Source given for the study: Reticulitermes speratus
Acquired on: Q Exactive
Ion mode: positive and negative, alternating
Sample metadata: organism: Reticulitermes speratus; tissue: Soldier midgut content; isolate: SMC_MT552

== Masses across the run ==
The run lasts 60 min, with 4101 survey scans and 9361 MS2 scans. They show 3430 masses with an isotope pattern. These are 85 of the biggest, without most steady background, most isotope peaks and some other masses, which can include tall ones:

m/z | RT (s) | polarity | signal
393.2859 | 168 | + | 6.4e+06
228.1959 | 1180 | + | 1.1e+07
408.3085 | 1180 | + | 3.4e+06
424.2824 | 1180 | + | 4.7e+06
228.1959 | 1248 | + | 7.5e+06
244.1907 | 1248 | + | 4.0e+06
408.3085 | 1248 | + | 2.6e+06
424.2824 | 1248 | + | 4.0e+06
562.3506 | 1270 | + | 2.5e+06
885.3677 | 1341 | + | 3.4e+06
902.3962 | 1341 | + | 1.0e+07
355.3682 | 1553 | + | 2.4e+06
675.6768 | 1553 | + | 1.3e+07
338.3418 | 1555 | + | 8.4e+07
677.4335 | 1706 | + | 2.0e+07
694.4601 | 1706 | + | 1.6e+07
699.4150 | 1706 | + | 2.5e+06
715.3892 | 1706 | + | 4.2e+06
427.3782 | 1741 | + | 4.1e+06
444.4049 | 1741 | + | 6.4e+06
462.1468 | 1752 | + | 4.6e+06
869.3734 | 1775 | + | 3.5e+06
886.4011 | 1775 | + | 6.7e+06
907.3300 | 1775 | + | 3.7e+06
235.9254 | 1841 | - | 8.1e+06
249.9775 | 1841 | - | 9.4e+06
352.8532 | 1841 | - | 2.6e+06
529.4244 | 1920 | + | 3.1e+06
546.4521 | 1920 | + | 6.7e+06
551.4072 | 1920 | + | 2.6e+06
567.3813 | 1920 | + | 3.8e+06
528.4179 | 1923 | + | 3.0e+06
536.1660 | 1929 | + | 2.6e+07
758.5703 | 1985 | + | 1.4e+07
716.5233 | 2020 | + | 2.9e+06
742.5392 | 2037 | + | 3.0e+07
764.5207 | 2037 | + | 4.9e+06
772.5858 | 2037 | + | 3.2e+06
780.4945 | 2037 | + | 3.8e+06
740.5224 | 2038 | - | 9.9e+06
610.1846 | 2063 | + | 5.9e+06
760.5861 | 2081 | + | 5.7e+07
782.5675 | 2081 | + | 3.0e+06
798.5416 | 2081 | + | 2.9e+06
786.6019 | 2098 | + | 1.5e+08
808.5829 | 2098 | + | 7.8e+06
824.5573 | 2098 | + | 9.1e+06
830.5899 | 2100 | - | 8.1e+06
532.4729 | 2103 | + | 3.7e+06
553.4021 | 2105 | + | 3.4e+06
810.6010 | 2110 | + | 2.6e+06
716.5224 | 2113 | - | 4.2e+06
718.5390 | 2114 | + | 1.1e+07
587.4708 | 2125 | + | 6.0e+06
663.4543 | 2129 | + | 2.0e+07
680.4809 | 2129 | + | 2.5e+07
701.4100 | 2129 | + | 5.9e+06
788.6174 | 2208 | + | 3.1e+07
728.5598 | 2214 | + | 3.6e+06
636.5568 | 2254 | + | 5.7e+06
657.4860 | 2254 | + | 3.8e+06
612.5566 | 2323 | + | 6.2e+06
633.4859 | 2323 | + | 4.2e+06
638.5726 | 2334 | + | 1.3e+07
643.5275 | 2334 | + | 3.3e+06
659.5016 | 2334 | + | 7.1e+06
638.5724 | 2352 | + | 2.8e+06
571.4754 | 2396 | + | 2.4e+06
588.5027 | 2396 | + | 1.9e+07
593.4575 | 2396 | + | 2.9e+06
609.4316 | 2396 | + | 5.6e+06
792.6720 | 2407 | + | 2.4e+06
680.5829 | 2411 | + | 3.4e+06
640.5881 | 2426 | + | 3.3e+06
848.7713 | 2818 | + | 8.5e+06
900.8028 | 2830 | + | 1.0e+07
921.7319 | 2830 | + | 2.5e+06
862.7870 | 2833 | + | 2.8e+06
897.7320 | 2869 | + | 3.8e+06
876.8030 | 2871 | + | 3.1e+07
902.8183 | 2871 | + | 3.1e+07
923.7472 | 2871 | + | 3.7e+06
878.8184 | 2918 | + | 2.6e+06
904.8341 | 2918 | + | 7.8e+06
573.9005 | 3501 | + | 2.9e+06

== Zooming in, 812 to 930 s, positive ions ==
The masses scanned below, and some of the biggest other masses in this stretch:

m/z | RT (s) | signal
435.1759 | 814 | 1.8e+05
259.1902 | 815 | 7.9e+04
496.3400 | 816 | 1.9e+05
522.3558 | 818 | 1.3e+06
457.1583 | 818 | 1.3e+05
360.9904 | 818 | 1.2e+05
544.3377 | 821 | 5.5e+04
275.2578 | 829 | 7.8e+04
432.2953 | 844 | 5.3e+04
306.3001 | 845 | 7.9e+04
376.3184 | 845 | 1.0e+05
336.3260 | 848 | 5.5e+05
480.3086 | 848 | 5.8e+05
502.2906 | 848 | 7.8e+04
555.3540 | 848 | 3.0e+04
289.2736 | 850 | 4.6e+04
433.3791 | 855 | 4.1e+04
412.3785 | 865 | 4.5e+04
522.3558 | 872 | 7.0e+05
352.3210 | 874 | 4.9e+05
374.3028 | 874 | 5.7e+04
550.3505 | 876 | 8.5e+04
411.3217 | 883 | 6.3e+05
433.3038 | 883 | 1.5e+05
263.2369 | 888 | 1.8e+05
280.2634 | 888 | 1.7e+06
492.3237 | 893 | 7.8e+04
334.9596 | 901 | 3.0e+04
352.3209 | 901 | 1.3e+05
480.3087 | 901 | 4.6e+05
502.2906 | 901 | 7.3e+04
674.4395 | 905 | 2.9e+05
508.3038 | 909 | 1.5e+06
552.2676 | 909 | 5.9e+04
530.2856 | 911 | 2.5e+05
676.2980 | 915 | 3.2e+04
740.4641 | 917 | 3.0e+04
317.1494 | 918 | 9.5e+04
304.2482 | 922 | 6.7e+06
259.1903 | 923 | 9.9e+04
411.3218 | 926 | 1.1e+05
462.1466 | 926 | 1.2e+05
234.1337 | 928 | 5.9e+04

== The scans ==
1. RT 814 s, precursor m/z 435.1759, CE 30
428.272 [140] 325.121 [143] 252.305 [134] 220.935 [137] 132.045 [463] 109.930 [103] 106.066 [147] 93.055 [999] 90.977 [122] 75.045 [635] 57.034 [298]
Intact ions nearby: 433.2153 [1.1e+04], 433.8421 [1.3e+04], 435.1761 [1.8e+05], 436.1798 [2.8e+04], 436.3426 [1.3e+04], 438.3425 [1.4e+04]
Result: Ion formula probably C21H27N2O8+. (p = 0.63).
Assigned peaks: m/z 57.034 C3H5O+; m/z 75.045 C3H7O2+; m/z 93.055 C3H9O3+; m/z 106.066 C7H8N+; m/z 132.045 C8H6NO+
Ranked candidates for C21H26N2O8 [M+H]+: O=C(Nc1ccc(Cc2ccc(NC(=O)OCC(O)CO)cc2)cc1)OCC(O)CO (in silico): 18%; none of these: 82%

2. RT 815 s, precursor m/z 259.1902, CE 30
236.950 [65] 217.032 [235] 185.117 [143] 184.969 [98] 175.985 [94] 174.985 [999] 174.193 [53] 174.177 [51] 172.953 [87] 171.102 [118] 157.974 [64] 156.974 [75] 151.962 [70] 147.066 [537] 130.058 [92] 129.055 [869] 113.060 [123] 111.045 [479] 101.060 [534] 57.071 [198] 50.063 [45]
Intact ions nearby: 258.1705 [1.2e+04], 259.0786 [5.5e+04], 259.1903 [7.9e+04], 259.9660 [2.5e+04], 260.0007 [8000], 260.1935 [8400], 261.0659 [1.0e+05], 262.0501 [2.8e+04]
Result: [M+H]+ of C14H26O4; best candidate, uncertain: dibutyladipate, CCCCOC(=O)CCCCC(=O)OCCCC. (p = 0.54) Likely class: Fatty Acyls. The spectrum may be mixed.
Assigned peaks: m/z 57.071 C4H9+; m/z 101.060 C5H9O2+; m/z 111.045 C6H7O2+; m/z 113.060 C6H9O2+; m/z 129.055 C6H9O3+; m/z 147.066 C6H11O4+; m/z 171.102 C9H15O3+ (C5H12O lost); m/z 185.117 C10H17O3+ (C4H10O lost)
Ranked candidates for C14H26O4 [M+H]+: dibutyladipate, CCCCOC(=O)CCCCC(=O)OCCCC: 54%; Diisobutyl adipate, CC(C)COC(=O)CCCCC(=O)OCC(C)C: 19%; none of these: 27%

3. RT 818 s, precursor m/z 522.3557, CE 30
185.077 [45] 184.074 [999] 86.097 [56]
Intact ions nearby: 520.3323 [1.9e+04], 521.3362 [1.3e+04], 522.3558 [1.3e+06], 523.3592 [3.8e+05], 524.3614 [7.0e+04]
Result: Composition C26H53NO7P+; not identified further. (p = 1.00). Likely class: Glycerophospholipids.
Assigned peaks: m/z 86.097 C5H12N+; m/z 184.074 C5H15NO4P+

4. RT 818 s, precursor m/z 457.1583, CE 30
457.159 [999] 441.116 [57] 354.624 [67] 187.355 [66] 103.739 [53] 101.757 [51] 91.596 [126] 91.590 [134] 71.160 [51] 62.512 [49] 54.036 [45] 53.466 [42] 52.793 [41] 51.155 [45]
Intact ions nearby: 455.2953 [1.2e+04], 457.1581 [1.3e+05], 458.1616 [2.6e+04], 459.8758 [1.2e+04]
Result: Composition C21H26N2NaO8+; not identified further. This ion alone may not settle the call.

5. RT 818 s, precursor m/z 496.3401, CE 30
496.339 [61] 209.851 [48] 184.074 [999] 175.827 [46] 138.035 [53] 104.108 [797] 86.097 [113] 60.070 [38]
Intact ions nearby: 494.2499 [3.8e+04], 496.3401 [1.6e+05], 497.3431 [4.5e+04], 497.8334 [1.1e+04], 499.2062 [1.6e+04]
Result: [M+H]+ of LPC 16:0, C24H50NO7P (rule-based lipid annotation).
Assigned peaks: m/z 86.097 C5H12N+; m/z 104.108 C5H14NO+; m/z 184.074 C5H15NO4P+; m/z 496.339 C24H51NO7P+ (precursor)

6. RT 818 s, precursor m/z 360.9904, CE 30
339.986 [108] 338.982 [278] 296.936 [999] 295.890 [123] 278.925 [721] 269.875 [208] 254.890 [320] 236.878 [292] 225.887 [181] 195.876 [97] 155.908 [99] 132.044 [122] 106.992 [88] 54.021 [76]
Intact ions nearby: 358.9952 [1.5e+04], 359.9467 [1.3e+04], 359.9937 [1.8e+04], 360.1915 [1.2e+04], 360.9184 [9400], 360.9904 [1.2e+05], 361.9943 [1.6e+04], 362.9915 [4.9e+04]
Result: Reads as inorganic or metal-containing ion. (p = 0.80)

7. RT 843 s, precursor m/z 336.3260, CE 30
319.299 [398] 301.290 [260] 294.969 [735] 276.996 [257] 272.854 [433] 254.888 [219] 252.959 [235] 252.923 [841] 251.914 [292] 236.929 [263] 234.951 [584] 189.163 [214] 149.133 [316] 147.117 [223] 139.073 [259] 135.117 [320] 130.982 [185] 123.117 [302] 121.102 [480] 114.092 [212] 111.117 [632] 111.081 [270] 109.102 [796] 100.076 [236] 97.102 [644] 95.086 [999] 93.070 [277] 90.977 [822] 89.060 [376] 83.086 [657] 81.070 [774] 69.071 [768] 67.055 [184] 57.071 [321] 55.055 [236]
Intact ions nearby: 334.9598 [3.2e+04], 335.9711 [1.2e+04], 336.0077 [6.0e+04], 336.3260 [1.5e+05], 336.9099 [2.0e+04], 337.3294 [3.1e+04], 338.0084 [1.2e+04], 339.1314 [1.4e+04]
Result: Composition C22H42NO+; not identified further. (p = 0.98).
Assigned peaks: m/z 55.055 C4H7+; m/z 57.071 C4H9+; m/z 67.055 C5H7+; m/z 69.071 C5H9+; m/z 81.070 C6H9+; m/z 83.086 C6H11+; m/z 93.070 C7H9+; m/z 95.086 C7H11+; m/z 97.102 C7H13+; m/z 100.076 C5H10NO+; m/z 109.102 C8H13+; m/z 111.081 C7H11O+; m/z 111.117 C8H15+; m/z 114.092 C6H12NO+; m/z 121.102 C9H13+; m/z 123.117 C9H15+; m/z 135.117 C10H15+; m/z 147.117 C11H15+; m/z 149.133 C11H17+; m/z 301.290 C22H37+ (H2O + NH3 lost)

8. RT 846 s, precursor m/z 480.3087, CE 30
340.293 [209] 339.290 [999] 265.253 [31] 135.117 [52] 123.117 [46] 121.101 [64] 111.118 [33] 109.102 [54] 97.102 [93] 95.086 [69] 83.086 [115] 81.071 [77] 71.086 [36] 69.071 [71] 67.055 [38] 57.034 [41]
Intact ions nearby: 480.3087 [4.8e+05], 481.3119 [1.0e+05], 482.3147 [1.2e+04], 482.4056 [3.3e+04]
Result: Lipid: LPE 18:1 (C23H46NO7P, [M+H]+).
Assigned peaks: m/z 57.034 C3H5O+; m/z 69.071 C5H9+; m/z 81.071 C6H9+; m/z 83.086 C6H11+; m/z 95.086 C7H11+; m/z 97.102 C7H13+; m/z 109.102 C8H13+; m/z 121.101 C9H13+; m/z 123.117 C9H15+; m/z 135.117 C10H15+; m/z 339.290 C21H39O3+

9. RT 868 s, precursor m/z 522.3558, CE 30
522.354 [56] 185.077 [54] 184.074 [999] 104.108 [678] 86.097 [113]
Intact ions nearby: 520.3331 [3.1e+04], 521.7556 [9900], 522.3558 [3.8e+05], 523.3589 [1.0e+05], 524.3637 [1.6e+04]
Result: [M+H]+ of LPC 18:1, C26H52NO7P (rule-based lipid annotation). The chain is known only by its carbons and double bonds.
Assigned peaks: m/z 86.097 C5H12N+; m/z 104.108 C5H14NO+; m/z 184.074 C5H15NO4P+; m/z 522.354 C26H53NO7P+ (precursor)

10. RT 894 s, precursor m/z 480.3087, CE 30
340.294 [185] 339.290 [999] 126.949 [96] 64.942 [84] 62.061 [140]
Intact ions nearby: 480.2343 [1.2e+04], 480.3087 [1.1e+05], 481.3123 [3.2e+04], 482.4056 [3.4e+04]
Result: Fragments are those of a lysophosphatidylethanolamine. Mass fits LPE 18:1, C23H46NO7P, as [M+H]+.
Assigned peaks: m/z 62.061 C2H8NO+; m/z 339.290 C21H39O3+

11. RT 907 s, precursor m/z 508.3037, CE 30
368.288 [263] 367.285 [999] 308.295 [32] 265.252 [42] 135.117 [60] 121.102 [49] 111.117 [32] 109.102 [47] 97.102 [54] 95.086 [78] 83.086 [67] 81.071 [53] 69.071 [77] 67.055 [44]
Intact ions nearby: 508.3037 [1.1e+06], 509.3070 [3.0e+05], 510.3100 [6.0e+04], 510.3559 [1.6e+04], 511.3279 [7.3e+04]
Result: Composition C24H47NO8P+; not identified further. (p = 1.00). Likely class: Glycerophospholipids.
Assigned peaks: m/z 67.055 C5H7+; m/z 69.071 C5H9+; m/z 81.071 C6H9+; m/z 83.086 C6H11+; m/z 95.086 C7H11+; m/z 97.102 C7H13+; m/z 109.102 C8H13+; m/z 121.102 C9H13+; m/z 135.117 C10H15+; m/z 367.285 C22H39O4+

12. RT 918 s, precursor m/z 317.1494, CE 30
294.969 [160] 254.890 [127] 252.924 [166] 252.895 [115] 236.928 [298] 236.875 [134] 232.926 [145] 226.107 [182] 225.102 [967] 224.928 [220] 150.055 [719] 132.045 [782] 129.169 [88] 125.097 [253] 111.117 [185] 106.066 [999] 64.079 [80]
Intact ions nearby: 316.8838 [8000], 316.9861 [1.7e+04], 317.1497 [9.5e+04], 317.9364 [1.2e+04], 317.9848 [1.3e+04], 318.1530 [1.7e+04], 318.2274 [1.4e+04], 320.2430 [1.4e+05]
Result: Formula candidates: C17H21N2O4+, score 0.93. Top candidate: [M+H]+ of C17H20N2O4. If C17H21N2O4+: assigned product ions: 225.102 C14H13N2O+, 150.055 C8H8NO2+, 132.045 C8H6NO+, 125.097 C8H13O+, 111.117 C8H15+, 106.066 C7H8N+.

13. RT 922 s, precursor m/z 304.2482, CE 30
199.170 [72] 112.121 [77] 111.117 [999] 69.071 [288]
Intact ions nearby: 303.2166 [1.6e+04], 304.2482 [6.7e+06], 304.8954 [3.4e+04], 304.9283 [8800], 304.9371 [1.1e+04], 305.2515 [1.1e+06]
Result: [M+NH4]+ of C16H30O4, probably 2,2,4-Trimethyl-1,3-pentadienol diisobutyrate, CC(C)C(=O)OCC(C)(C)C(OC(=O)C(C)C)C(C)C. (p = 0.87). Likely class: Carboxylic acids and derivatives.
Assigned peaks: m/z 69.071 C5H9+; m/z 111.117 C8H15+; m/z 199.170 C12H23O2+
Ranked candidates for C16H30O4 [M+NH4]+: 2,2,4-Trimethyl-1,3-pentadienol diisobutyrate, CC(C)C(=O)OCC(C)(C)C(OC(=O)C(C)C)C(C)C: 87%; (3-butanoyloxy-2,2,4-trimethylpentyl) butanoate, CCCC(=O)OCC(C)(C)C(OC(=O)CCC)C(C)C: 4%; none of these: 9%

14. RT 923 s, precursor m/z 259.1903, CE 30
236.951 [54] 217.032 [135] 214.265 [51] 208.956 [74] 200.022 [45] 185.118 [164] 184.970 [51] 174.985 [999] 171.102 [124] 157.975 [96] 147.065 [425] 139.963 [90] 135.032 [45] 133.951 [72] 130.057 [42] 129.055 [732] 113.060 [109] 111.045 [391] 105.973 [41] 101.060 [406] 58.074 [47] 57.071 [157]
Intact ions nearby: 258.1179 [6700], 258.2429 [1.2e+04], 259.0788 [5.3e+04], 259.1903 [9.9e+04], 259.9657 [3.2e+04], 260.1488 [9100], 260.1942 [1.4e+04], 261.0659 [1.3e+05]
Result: [M+H]+ of C14H26O4; best candidate, uncertain: dibutyladipate, CCCCOC(=O)CCCCC(=O)OCCCC. (p = 0.54).
Assigned peaks: m/z 57.071 C4H9+; m/z 101.060 C5H9O2+; m/z 111.045 C6H7O2+; m/z 113.060 C6H9O2+; m/z 129.055 C6H9O3+; m/z 147.065 C6H11O4+; m/z 171.102 C9H15O3+ (C5H12O lost); m/z 185.118 C10H17O3+ (C4H10O lost)
Ranked candidates for C14H26O4 [M+H]+: dibutyladipate, CCCCOC(=O)CCCCC(=O)OCCCC: 54%; Diisobutyl adipate, CC(C)COC(=O)CCCCC(=O)OCC(C)C: 19%; none of these: 27%

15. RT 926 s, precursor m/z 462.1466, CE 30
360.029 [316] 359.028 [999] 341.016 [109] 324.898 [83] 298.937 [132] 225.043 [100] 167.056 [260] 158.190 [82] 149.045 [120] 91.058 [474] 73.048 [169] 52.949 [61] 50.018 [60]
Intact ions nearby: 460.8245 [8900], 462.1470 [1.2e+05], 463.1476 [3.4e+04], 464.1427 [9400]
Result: Reads as siloxane background ion. (p = 0.95)

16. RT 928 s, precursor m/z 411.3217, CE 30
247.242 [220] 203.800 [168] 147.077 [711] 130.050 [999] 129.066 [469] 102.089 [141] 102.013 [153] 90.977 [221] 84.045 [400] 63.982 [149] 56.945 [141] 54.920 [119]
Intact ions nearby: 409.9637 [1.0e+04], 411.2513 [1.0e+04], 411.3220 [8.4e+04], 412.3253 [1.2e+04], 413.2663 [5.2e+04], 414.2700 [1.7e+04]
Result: Tentatively the lipid FA 18:1 amide of glutamine (C23H42N2O4, [M+H]+). (p = 0.62).
Assigned peaks: m/z 84.045 C4H6NO+; m/z 129.066 C5H9N2O2+; m/z 130.050 C5H8NO3+; m/z 147.077 C5H11N2O3+; m/z 247.242 C18H31+

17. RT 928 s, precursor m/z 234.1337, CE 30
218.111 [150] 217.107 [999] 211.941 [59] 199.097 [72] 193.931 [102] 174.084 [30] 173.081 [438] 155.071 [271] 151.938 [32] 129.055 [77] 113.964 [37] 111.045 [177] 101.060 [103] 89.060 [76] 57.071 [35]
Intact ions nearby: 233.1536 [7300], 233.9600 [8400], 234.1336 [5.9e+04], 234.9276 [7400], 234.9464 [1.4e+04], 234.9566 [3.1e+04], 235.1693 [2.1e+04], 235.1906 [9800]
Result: Composition C10H20NO5+; not identified further. (p = 1.00).
Assigned peaks: m/z 89.060 C4H9O2+; m/z 101.060 C5H9O2+; m/z 111.045 C6H7O2+; m/z 129.055 C6H9O3+; m/z 155.071 C8H11O3+; m/z 173.081 C8H13O4+ (C2H7NO lost); m/z 199.097 C10H15O4+ (H2O + NH3 lost); m/z 217.107 C10H17O5+ (NH3 lost)

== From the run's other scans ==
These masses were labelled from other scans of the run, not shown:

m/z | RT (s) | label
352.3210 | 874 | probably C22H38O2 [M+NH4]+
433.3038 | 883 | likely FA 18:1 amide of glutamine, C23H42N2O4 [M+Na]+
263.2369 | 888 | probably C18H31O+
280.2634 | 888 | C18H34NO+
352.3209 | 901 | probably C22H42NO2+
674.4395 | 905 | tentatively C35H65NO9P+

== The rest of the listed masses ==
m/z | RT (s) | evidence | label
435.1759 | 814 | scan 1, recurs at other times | tentatively C21H27N2O8+ (perhaps background, or a peak's tail)
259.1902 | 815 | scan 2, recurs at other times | tentatively dibutyladipate, C14H26O4 [M+H]+ (the spectrum may be mixed), usually a lab contaminant (perhaps background, or a peak's tail)
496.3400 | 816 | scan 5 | LPC 16:0, C24H50NO7P [M+H]+
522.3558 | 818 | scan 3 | C26H53NO7P+
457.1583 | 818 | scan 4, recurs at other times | probably C21H26N2NaO8+ (perhaps background, or a peak's tail)
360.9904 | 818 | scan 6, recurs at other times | probably an inorganic or metal-containing ion (perhaps background, or a peak's tail)
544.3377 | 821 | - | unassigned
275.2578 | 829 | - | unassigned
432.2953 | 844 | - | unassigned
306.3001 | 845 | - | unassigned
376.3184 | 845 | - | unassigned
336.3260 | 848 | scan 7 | C22H42NO+
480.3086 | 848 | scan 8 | LPE 18:1, C23H46NO7P [M+H]+
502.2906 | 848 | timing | probably [M+Na]+ of the molecule that gives 480.3086 (LPE 18:1)
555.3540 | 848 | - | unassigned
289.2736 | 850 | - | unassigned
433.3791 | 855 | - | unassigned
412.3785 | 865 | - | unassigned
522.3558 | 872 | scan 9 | LPC 18:1, C26H52NO7P [M+H]+
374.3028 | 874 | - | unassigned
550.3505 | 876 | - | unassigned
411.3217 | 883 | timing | probably [M+H]+ of the molecule that gives 433.3038 (likely FA 18:1 amide of glutamine)
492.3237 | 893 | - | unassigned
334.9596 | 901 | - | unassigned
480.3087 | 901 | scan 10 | LPE 18:1, C23H46NO7P [M+H]+
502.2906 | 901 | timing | probably [M+Na]+ of the molecule that gives 480.3087 (LPE 18:1)
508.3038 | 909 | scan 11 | C24H47NO8P+, which with 530.2856 and 552.2676 fits [M+H]+ of C24H46NO8P
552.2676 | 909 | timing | probably [M+2Na-H]+ of the molecule that gives 508.3038 (C24H46NO8P)
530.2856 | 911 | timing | probably [M+Na]+ of the molecule that gives 508.3038 (C24H46NO8P)
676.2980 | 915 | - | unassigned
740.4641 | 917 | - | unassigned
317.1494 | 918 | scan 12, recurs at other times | unassigned (perhaps background, or a peak's tail)
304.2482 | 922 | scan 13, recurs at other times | likely 2,2,4-Trimethyl-1,3-pentadienol diisobutyrate, C16H30O4 [M+NH4]+, usually a lab contaminant (perhaps background, or a peak's tail)
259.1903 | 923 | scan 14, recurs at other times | tentatively dibutyladipate, C14H26O4 [M+H]+, usually a lab contaminant (perhaps background, or a peak's tail)
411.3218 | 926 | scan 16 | tentatively FA 18:1 amide of glutamine, C23H42N2O4 [M+H]+
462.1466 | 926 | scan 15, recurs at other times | probably a siloxane background ion (perhaps background, or a peak's tail)
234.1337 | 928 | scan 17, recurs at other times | C10H20NO5+ (perhaps background, or a peak's tail)

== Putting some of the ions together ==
- At 848 s, 2 masses probably come from one molecule, LPE 18:1 (C23H46NO7P): 480.3086 [M+H]+ and 502.2906 [M+Na]+.
- At 883 s, 2 masses probably come from one molecule, likely FA 18:1 amide of glutamine (C23H42N2O4): 433.3038 [M+Na]+ and 411.3217 [M+H]+.
- At 901 s, 2 masses probably come from one molecule, LPE 18:1 (C23H46NO7P): 480.3087 [M+H]+ and 502.2906 [M+Na]+.
- At 909 s, 3 masses probably come from one molecule, C24H46NO8P: 508.3038 [M+H]+, 530.2856 [M+Na]+ and 552.2676 [M+2Na-H]+.